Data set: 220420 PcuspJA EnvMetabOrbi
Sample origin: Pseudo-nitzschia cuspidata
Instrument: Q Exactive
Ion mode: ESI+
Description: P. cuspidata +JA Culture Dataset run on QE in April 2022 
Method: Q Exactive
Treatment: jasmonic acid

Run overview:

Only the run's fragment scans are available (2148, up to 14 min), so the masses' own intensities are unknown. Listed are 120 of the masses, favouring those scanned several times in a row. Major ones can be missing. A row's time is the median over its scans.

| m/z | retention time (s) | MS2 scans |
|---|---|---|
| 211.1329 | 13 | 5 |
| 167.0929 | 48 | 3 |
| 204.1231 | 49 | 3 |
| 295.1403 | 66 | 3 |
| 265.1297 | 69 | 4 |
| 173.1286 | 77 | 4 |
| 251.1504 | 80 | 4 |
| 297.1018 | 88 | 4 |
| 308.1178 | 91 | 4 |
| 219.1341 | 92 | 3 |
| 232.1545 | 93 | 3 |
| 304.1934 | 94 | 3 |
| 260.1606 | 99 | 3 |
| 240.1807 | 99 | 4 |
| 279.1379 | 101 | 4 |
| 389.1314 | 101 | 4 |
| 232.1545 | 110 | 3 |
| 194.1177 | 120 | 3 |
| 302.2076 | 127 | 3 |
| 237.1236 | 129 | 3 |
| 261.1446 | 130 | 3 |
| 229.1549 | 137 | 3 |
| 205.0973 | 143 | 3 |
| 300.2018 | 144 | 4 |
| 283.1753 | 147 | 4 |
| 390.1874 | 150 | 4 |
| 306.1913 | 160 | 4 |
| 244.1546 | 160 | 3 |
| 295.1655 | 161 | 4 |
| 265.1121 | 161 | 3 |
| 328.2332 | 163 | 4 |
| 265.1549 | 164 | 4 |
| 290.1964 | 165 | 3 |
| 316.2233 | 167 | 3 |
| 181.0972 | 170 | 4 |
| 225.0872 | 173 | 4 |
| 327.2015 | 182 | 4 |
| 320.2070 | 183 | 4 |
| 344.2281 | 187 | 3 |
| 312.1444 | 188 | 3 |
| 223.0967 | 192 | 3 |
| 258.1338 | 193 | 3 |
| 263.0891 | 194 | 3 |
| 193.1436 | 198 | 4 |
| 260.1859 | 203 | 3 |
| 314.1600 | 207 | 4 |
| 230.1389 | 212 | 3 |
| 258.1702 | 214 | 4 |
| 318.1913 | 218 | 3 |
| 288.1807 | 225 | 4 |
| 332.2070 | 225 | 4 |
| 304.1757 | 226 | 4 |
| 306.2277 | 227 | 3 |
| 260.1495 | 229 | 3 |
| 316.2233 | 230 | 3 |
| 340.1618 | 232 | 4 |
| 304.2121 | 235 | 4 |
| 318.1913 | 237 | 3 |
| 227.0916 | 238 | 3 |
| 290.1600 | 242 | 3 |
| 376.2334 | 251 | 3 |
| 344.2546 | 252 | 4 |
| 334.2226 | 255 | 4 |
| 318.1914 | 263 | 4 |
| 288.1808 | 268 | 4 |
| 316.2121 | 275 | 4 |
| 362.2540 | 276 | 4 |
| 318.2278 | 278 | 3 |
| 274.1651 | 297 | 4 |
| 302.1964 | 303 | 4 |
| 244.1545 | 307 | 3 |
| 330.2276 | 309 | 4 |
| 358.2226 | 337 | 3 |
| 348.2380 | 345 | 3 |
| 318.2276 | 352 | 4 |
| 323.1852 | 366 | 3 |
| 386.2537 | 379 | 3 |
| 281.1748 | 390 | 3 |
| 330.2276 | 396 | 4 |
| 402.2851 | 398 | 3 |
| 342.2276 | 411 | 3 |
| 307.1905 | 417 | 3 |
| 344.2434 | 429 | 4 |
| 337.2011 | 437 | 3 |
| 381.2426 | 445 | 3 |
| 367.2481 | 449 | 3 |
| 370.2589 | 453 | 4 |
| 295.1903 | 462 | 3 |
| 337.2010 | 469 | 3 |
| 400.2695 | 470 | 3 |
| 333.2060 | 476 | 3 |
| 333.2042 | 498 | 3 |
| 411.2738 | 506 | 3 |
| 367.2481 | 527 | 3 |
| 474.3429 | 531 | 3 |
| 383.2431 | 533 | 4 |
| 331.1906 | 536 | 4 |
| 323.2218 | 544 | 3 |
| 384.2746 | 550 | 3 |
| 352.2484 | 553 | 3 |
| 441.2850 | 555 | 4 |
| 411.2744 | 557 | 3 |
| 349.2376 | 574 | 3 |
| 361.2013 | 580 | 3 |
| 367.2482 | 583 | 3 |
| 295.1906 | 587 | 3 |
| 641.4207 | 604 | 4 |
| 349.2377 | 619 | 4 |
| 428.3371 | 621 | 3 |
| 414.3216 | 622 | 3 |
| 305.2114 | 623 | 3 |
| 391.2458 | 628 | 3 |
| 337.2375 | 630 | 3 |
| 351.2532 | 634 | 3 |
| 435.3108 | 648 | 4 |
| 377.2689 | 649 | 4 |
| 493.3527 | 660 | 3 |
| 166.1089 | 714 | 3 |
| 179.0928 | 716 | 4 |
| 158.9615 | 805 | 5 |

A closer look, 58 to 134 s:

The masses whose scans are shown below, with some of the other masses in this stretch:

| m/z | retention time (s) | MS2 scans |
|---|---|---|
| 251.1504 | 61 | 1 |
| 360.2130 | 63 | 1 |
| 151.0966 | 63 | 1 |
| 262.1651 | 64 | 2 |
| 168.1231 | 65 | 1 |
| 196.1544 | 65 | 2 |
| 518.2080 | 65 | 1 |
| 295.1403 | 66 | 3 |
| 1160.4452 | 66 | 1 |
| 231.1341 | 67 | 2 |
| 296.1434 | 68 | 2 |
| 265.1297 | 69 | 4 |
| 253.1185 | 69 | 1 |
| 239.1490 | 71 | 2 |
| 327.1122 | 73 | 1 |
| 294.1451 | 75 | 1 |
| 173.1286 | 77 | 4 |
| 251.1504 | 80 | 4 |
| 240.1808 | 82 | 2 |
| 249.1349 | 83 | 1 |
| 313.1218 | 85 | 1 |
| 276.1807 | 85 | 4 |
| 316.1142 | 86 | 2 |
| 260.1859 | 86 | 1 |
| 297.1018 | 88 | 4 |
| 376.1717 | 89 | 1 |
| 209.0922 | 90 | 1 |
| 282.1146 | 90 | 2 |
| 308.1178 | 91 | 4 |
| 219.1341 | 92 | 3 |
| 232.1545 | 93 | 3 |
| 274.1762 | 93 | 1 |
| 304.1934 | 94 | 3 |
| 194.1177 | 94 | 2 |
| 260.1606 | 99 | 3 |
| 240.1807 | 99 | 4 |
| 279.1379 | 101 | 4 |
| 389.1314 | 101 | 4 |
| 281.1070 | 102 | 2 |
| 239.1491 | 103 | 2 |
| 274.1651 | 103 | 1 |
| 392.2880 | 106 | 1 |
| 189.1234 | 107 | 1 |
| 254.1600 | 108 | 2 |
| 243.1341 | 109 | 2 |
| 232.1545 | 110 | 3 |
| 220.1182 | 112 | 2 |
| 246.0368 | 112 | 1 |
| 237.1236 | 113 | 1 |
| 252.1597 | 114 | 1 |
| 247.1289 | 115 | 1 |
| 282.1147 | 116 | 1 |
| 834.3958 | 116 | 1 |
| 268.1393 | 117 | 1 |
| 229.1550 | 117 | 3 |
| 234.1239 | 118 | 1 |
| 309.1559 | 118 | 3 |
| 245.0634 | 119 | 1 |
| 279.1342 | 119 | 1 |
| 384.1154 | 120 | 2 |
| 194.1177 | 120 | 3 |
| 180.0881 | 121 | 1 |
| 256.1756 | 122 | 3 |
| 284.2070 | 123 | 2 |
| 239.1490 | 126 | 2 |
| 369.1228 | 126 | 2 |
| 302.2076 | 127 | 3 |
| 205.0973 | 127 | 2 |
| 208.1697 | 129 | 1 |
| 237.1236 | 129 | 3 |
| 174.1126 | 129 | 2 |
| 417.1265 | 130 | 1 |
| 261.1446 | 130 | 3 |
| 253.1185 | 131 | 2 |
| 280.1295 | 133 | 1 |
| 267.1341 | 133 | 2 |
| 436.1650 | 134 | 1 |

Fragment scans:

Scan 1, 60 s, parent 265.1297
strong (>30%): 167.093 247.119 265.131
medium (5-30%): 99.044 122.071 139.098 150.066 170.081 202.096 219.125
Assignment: The ion is C12H17N4O3+. (p = 1.00).
Fragment ions: 265.131 C12H17N4O3+ (precursor) | 247.119 C12H15N4O2+ | 219.125 C11H15N4O+ | 170.081 C8H12NO3+ | 167.093 C7H11N4O+ | 150.066 C7H8N3O+ | 139.098 C6H11N4+ | 122.071 C6H8N3+ | 99.044 C5H7O2+

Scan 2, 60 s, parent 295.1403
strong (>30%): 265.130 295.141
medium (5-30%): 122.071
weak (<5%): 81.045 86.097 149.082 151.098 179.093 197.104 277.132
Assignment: Ion formula probably C13H19N4O4+. (p = 0.53).
Fragment ions: 295.141 C13H19N4O4+ (precursor) | 265.130 C12H17N4O3+ | 151.098 C7H11N4+ | 149.082 C7H9N4+ | 122.071 C6H8N3+ | 86.097 C5H12N+ | 81.045 C4H5N2+

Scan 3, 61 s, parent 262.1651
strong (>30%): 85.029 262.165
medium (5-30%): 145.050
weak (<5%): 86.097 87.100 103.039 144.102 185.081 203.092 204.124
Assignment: Level 3: CAR 5:0;O | C12H23NO5 | [M+H]+.
Fragment ions: 262.165 C12H24NO5+ (precursor) | 185.081 C9H13O4+ | 145.050 C6H9O4+ | 144.102 C7H14NO2+ | 85.029 C4H5O2+

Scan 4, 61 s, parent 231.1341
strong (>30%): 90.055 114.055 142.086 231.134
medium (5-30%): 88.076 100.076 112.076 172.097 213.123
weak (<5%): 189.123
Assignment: The ion is C10H19N2O4+. (p = 0.98). Class: Carboxylic acids and derivatives.
Fragment ions: 231.134 C10H19N2O4+ (precursor) | 213.123 C10H17N2O3+ | 172.097 C8H14NO3+ | 142.086 C7H12NO2+ | 114.055 C5H8NO2+ | 112.076 C6H10NO+ | 100.076 C5H10NO+ | 90.055 C3H8NO2+ | 88.076 C4H10NO+

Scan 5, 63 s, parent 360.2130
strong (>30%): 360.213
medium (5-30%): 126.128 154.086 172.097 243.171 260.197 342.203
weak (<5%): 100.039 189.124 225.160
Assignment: The ion is C16H30N3O6+. (p = 0.99). Class: Carboxylic acids and derivatives.
Fragment ions: 360.213 C16H30N3O6+ (precursor) | 342.203 C16H28N3O5+ | 260.197 C12H26N3O3+ | 243.171 C12H23N2O3+ | 225.160 C12H21N2O2+ | 189.124 C8H17N2O3+ | 172.097 C8H14NO3+ | 154.086 C8H12NO2+ | 126.128 C8H16N+ | 100.039 C4H6NO2+

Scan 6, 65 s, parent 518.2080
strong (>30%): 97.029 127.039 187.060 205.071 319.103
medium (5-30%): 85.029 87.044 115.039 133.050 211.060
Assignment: C19H36NO15+; most likely C19H32O15 as [M+NH4]+. No structure assigned. (p = 0.99). Class: Organooxygen compounds.
Fragment ions: 211.060 C10H11O5+ | 205.071 C8H13O6+ | 187.060 C8H11O5+ | 133.050 C5H9O4+ | 127.039 C6H7O3+ | 115.039 C5H7O3+ | 97.029 C5H5O2+ | 87.044 C4H7O2+ | 85.029 C4H5O2+

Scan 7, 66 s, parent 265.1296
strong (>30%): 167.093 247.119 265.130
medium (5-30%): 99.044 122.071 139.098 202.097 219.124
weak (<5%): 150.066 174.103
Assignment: The ion is C12H17N4O3+. (p = 1.00).
Fragment ions: 265.130 C12H17N4O3+ (precursor) | 247.119 C12H15N4O2+ | 219.124 C11H15N4O+ | 202.097 C11H12N3O+ | 174.103 C10H12N3+ | 167.093 C7H11N4O+ | 150.066 C7H8N3O+ | 139.098 C6H11N4+ | 122.071 C6H8N3+ | 99.044 C5H7O2+

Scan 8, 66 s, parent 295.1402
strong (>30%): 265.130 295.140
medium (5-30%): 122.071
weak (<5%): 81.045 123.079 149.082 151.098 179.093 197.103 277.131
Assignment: Ion formula probably C13H19N4O4+. (p = 0.53).
Fragment ions: 295.140 C13H19N4O4+ (precursor) | 265.130 C12H17N4O3+ | 151.098 C7H11N4+ | 149.082 C7H9N4+ | 122.071 C6H8N3+ | 81.045 C4H5N2+

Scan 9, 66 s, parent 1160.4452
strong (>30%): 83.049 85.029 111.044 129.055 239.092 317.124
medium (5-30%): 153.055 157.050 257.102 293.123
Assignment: Small ions: 157.050 C7H9O4+, 153.055 C8H9O3+, 129.055 C6H9O3+, 111.044 C6H7O2+, 85.029 C4H5O2+, 83.049 C5H7O+. No confident formula. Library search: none.

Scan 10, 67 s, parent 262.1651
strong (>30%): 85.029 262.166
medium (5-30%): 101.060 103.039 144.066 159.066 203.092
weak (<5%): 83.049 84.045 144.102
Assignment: Lipid: CAR 5:0;O (C12H23NO5, [M+H]+).
Fragment ions: 262.166 C12H24NO5+ (precursor) | 203.092 C9H15O5+ | 159.066 C7H11O4+ | 144.066 C6H10NO3+ | 103.039 C4H7O3+ | 101.060 C5H9O2+ | 85.029 C4H5O2+

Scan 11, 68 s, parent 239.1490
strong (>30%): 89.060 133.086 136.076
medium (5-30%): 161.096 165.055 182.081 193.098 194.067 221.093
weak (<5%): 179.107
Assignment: Likely pentaethylene glycol, OCCOCCOCCOCCOCCO (C10H22O6, [M+H]+). (p = 0.73). Class: Organooxygen compounds.
Structure candidates for C10H22O6 [M+H]+, most likely first: pentaethylene glycol, OCCOCCOCCOCCOCCO 73% | not listed 27%
Fragment ions: 89.060 C4H9O2+ from *CCOCCO

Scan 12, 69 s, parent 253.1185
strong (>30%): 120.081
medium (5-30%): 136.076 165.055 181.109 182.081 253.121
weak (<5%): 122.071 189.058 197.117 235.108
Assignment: [M+H]+ of C12H16N2O4; a weak lead is H-Phe-Ser-OH, NC(Cc1ccccc1)C(=O)NC(CO)C(=O)O or something close to it. (p = 0.60). Class: Carboxylic acids and derivatives.
Fragment ions: 253.121 C12H17N2O4+ (precursor) | 182.081 C9H12NO3+ | 165.055 C9H9O3+ | 136.076 C8H10NO+ | 120.081 C8H10N+

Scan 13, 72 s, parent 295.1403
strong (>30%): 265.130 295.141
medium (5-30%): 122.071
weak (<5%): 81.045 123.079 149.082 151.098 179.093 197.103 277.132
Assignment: Ion formula probably C13H19N4O4+. (p = 0.53).
Fragment ions: 295.141 C13H19N4O4+ (precursor) | 265.130 C12H17N4O3+ | 151.098 C7H11N4+ | 149.082 C7H9N4+ | 122.071 C6H8N3+ | 81.045 C4H5N2+

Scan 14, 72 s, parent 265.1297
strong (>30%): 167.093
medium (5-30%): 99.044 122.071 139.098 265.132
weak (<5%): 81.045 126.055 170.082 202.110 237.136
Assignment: The ion is C12H17N4O3+. (p = 1.00).
Fragment ions: 265.132 C12H17N4O3+ (precursor) | 167.093 C7H11N4O+ | 139.098 C6H11N4+ | 122.071 C6H8N3+ | 99.044 C5H7O2+

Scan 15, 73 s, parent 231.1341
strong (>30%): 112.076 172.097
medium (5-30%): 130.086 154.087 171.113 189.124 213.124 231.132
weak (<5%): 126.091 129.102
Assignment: The ion is C10H19N2O4+. (p = 1.00). Class: Carboxylic acids and derivatives.
Fragment ions: 231.132 C10H19N2O4+ (precursor) | 213.124 C10H17N2O3+ | 189.124 C8H17N2O3+ | 172.097 C8H14NO3+ | 171.113 C8H15N2O2+ | 154.087 C8H12NO2+ | 130.086 C6H12NO2+ | 126.091 C7H12NO+ | 112.076 C6H10NO+

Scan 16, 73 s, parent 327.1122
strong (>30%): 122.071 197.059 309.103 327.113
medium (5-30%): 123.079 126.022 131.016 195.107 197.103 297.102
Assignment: Losses from the precursor: H2O to 309.103, CH2O to 297.102. Formula candidates: C13H19N4O4S+ 0.69. Top candidate: [M+H]+ of C13H18N4O4S. Under C13H19N4O4S+: fragment formulas: 309.103 C13H17N4O3S+, 297.102 C12H17N4O3S+, 197.103 C8H13N4O2+, 197.059 C5H13N2O4S+, 131.016 C5H7O2S+, 126.022 C2H8NO3S+, 122.071 C6H8N3+. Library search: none.

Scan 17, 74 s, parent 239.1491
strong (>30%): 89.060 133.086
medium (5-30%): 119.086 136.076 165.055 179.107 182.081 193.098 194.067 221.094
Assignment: C10H23O6+; most likely C10H22O6 as [M+H]+. No structure assigned. (p = 0.93).
Structure candidates for C10H22O6 [M+H]+, most likely first: pentaethylene glycol, OCCOCCOCCOCCOCCO 38% | not listed 62%
Fragment ions: 119.086 C9H11+ | 89.060 C4H9O2+

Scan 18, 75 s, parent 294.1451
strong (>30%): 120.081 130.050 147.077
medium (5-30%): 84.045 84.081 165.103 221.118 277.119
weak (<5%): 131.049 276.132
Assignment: Level 3: C14H19N3O4 | [M+H]+ | Phe-Gln or isomer | NC(=O)CCC(NC(=O)C(N)Cc1ccccc1)C(=O)O. Compound class: Carboxylic acids and derivatives.
Fragment ions: 277.119 C14H17N2O4+ | 165.103 C9H13N2O+ | 147.077 C5H11N2O3+ | 131.049 C9H7O+ | 130.050 C5H8NO3+ | 120.081 C8H10N+ | 84.081 C5H10N+ | 84.045 C4H6NO+

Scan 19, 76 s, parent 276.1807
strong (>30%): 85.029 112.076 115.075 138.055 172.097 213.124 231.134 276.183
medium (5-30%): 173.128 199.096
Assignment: acylcarnitine; CAR 6:0;O; C13H25NO5; [M+H]+. Only the carbons, unsaturation and extra oxygens of the chain are known.
Fragment ions: 276.183 C13H26NO5+ (precursor) | 199.096 C10H15O4+ | 172.097 C8H14NO3+ | 138.055 C7H8NO2+ | 115.075 C6H11O2+ | 112.076 C6H10NO+ | 85.029 C4H5O2+

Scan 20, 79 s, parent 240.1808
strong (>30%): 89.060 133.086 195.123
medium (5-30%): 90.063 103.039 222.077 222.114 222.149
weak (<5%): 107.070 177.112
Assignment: C10H26NO5+; most likely C10H22O5 as [M+NH4]+. No structure assigned. (p = 0.93). Class: Organooxygen compounds.
Structure candidates for C10H22O5 [M+NH4]+, most likely first: 3,6,9,12-Tetraoxatetradecan-1-ol, CCOCCOCCOCCOCCO 43% | not listed 57%
Fragment ions: 195.123 C8H19O5+ | 177.112 C8H17O4+ | 107.070 C4H11O3+ | 103.039 C4H7O3+ | 89.060 C4H9O2+

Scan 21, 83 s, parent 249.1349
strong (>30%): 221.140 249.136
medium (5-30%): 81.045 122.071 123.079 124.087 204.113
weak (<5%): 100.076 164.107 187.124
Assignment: C12H17N4O2+; most likely C12H16N4O2 as [M+H]+. No structure assigned. (p = 0.84). Class: Diazines.
Structure candidates for C12H16N4O2 [M+H]+, most likely first: CC(=CC=CO)N(C=O)Cc1cnc(C)nc1N (in silico) 13% | not listed 87%
Fragment ions: 249.136 C12H17N4O2+ (precursor) | 204.113 C11H14N3O+ | 164.107 C10H14NO+ | 124.087 C6H10N3+ | 122.071 C6H8N3+ | 100.076 C5H10NO+ | 81.045 C4H5N2+

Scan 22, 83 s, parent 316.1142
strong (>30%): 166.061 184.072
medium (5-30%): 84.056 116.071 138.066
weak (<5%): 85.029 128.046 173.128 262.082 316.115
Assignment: Best formula C12H17N3O7 as [M+H]+; not identified further.
Fragment ions: 316.115 C12H18N3O7+ (precursor) | 184.072 C7H10N3O3+ | 166.061 C7H8N3O2+ | 138.066 C6H8N3O+ | 128.046 C4H6N3O2+ | 116.071 C5H10NO2+ | 84.056 C3H6N3+

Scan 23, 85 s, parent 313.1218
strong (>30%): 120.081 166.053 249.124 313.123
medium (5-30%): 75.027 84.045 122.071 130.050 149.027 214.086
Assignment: [M+H]+ of C14H20N2O4S; a weak lead is CS(=O)CCC(NC(=O)C(N)Cc1ccccc1)C(=O)O or something close to it. (p = 0.67). Class: Carboxylic acids and derivatives.
Fragment ions: 313.123 C14H21N2O4S+ (precursor) | 249.124 C13H17N2O3+ | 214.086 C13H12NO2+ | 166.053 C5H12NO3S+ | 149.027 C5H9O3S+ | 130.050 C5H8NO3+ | 120.081 C8H10N+ | 84.045 C4H6NO+ | 75.027 C3H7S+

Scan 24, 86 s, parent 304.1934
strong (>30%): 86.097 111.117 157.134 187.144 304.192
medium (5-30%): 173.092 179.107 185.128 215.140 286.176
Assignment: Small ions: 111.117 C8H15+, 86.097 C5H12N+. No confident formula. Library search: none.

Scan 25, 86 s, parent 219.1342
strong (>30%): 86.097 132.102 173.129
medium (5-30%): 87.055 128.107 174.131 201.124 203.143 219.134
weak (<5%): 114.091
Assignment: [M+H]+ of C9H18N2O4. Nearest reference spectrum Serylleucine, CC(C)CC(NC(=O)C(N)CO)C(=O)O; the fit is partial, so an isomer is as likely. (Carboxylic acids and derivatives).
Fragment ions: 219.134 C9H19N2O4+ (precursor) | 201.124 C9H17N2O3+ | 173.129 C8H17N2O2+ | 132.102 C6H14NO2+ | 87.055 C3H7N2O+ | 86.097 C5H12N+

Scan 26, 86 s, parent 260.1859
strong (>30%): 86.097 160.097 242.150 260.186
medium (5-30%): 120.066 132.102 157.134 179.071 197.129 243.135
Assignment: Ion formula probably C13H26NO4+.

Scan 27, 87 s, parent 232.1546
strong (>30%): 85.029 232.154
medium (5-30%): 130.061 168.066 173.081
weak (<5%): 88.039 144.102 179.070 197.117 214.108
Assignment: Level 3: CAR 4:0 | C11H21NO4 | [M+H]+. The spectrum gives chain length, not branching or attachment site.
Fragment ions: 232.154 C11H22NO4+ (precursor) | 173.081 C8H13O4+ | 85.029 C4H5O2+

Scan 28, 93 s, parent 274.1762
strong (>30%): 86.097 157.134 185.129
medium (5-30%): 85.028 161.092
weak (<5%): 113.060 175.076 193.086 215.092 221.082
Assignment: C12H24N3O4+; most likely C12H23N3O4 as [M+H]+. No structure assigned. (p = 0.97). Class: Polypeptides.
Structure candidates for C12H23N3O4 [M+H]+, most likely first: Ile-Ala-Ala, CCC(C)C(N)C(=O)NC(C)C(=O)NC(C)C(=O)O 13% | Leu-Ala-Ala, CC(C)CC(N)C(=O)NC(C)C(=O)NC(C)C(=O)O 7% | Ala-Ile-Ala, CCC(C)C(NC(=O)C(C)N)C(=O)NC(C)C(=O)O 5% | Ala-Leu-Ala, CC(C)CC(NC(=O)C(C)N)C(=O)NC(C)C(=O)O 3% | not listed 72%
Fragment ions: 185.129 C9H17N2O2+ | 161.092 C6H13N2O3+ | 157.134 C8H17N2O+ | 86.097 C5H12N+ | 85.028 C4H5O2+

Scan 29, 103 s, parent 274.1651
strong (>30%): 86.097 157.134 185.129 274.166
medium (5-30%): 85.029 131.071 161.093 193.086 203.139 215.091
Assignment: Losses from the precursor: C3H9N to 215.091. Small ions: 157.134 C8H17N2O+, 131.071 C6H11O3+, 86.097 C5H12N+, 85.029 C4H5O2+. No confident formula. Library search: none.

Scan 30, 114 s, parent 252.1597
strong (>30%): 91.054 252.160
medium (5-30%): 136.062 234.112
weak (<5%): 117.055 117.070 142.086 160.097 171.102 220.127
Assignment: Ion formula probably C14H22NO3+. (p = 0.79).
Fragment ions: 252.160 C14H22NO3+ (precursor) | 171.102 C9H15O3+ | 160.097 C7H14NO3+ | 142.086 C7H12NO2+ | 117.070 C9H9+ | 117.055 C5H9O3+ | 91.054 C7H7+

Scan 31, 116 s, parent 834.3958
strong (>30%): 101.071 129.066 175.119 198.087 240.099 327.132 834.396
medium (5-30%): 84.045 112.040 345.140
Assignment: Small ions: 129.066 C5H9N2O2+, 112.040 C5H6NO2+, 101.071 C4H9N2O+, 84.045 C4H6NO+. No confident formula. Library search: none.

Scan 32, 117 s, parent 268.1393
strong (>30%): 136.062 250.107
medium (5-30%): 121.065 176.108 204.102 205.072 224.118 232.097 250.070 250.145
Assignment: Ion formula probably C10H22NO7+. This spectrum alone may not be enough to confirm it.

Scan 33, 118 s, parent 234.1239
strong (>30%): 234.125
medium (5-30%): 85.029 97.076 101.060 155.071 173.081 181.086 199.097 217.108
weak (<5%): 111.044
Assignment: Small ions: 155.071 C8H11O3+, 111.044 C6H7O2+, 101.060 C5H9O2+, 97.076 C5H9N2+, 85.029 C4H5O2+. No confident formula. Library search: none.

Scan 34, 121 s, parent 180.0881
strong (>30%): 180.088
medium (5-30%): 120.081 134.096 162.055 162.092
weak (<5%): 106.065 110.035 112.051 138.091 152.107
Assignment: Ion formula probably C7H10N5O+. This spectrum alone may not be enough to confirm it.

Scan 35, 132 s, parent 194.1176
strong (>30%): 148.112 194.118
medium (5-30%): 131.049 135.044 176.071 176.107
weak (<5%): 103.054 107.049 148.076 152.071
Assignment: C11H16NO2+; most likely C11H15NO2 as [M+H]+. No structure assigned. (p = 0.96). Class: Carboxylic acids and derivatives.
Structure candidates for C11H15NO2 [M+H]+, most likely first: N,N-Dimethyl-phenylalanine, CN(C)C(Cc1ccccc1)C(=O)O 35% | not listed 65%
Fragment ions: 194.118 C11H16NO2+ (precursor) | 176.107 C11H14NO+ | 152.071 C8H10NO2+ | 148.112 C10H14N+ | 135.044 C8H7O2+ | 131.049 C9H7O+ | 103.054 C8H7+

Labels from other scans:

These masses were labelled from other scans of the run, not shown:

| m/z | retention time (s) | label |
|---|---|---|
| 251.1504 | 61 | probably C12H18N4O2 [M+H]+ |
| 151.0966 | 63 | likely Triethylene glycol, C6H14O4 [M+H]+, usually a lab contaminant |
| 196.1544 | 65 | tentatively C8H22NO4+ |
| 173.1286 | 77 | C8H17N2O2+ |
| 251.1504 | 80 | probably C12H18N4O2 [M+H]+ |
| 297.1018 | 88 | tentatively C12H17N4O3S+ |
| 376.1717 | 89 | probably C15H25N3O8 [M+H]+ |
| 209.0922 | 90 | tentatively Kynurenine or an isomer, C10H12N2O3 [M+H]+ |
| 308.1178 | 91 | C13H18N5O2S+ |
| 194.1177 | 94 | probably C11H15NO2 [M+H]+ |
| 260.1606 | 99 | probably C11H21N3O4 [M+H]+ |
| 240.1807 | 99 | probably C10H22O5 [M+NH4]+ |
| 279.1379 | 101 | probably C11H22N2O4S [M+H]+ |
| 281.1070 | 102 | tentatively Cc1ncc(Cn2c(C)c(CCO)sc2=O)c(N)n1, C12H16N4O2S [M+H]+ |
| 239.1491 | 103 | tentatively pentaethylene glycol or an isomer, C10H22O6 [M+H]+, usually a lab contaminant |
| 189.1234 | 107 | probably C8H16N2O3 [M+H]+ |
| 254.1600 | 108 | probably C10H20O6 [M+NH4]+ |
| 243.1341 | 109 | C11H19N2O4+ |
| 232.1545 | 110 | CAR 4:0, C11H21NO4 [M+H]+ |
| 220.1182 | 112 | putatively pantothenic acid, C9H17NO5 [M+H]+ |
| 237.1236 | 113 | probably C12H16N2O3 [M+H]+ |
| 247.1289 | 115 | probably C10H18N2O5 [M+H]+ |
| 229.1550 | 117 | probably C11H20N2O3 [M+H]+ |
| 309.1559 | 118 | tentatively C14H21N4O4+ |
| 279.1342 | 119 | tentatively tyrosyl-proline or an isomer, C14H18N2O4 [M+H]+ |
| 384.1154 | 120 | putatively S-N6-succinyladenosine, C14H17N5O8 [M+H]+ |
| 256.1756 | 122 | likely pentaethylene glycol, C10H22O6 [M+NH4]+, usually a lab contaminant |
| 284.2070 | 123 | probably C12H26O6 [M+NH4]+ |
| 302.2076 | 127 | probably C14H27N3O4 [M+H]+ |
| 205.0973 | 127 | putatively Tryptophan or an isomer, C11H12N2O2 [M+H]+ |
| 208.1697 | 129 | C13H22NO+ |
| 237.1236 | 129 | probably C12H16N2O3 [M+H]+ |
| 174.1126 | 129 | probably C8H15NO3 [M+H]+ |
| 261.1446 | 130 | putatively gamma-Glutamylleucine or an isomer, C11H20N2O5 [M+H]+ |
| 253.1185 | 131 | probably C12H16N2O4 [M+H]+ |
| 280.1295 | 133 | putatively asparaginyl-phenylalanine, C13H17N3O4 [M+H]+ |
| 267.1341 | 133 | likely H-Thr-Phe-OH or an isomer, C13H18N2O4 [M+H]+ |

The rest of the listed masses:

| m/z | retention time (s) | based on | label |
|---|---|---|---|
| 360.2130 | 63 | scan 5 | C16H30N3O6+ |
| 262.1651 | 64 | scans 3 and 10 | CAR 5:0;O, C12H23NO5 [M+H]+ |
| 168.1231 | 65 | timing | probably [M+NH4]+ of the molecule that gives 151.0966 (likely Triethylene glycol), usually a lab contaminant |
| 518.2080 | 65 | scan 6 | probably C19H32O15 [M+NH4]+ |
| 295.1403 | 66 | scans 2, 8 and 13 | tentatively C13H19N4O4+ |
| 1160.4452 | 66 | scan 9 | unknown |
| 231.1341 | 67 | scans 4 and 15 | C10H19N2O4+ |
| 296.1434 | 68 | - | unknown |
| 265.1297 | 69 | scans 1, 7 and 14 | C12H17N4O3+ |
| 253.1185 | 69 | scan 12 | tentatively H-Phe-Ser-OH or an isomer, C12H16N2O4 [M+H]+ |
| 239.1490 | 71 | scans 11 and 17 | likely pentaethylene glycol, C10H22O6 [M+H]+, usually a lab contaminant |
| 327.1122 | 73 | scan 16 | unknown |
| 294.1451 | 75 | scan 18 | tentatively Phe-Gln or an isomer, C14H19N3O4 [M+H]+ |
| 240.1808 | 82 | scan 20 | probably C10H22O5 [M+NH4]+ |
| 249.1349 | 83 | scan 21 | probably C12H16N4O2 [M+H]+ |
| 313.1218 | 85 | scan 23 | tentatively CS(=O)CCC(NC(=O)C(N)Cc1ccccc1)C(=O)O or an isomer, C14H20N2O4S [M+H]+ |
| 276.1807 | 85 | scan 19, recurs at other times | CAR 6:0;O, C13H25NO5 [M+H]+ (perhaps background, or a peak's tail) |
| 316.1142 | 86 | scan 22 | probably C12H17N3O7 [M+H]+ |
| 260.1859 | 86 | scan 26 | tentatively C13H26NO4+ |
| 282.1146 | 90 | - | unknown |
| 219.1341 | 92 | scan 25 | tentatively Serylleucine or an isomer, C9H18N2O4 [M+H]+ |
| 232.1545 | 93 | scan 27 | CAR 4:0, C11H21NO4 [M+H]+ |
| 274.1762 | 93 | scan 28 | probably C12H23N3O4 [M+H]+ |
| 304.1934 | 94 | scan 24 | unknown |
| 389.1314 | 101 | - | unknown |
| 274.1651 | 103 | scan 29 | unknown |
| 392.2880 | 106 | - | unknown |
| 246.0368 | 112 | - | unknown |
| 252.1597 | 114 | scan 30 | tentatively C14H22NO3+ |
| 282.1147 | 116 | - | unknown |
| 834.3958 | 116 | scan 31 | unknown |
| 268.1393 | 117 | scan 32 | tentatively C10H22NO7+ |
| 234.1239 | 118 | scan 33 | unknown |
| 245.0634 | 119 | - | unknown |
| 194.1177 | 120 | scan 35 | probably C11H15NO2 [M+H]+ |
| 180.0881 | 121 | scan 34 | tentatively C7H10N5O+ |
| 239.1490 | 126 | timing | probably [M+H]+ of the molecule that gives 256.1756 (likely pentaethylene glycol), usually a lab contaminant |
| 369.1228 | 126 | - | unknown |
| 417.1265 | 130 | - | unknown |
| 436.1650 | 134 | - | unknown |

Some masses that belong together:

- At 63 s, 2 masses probably come from one molecule, likely Triethylene glycol (C6H14O4), usually a lab contaminant: 151.0966 [M+H]+ and 168.1231 [M+NH4]+.
- At 122 s, 2 masses probably come from one molecule, likely pentaethylene glycol (C10H22O6), usually a lab contaminant: 256.1756 [M+NH4]+ and 239.1490 [M+H]+.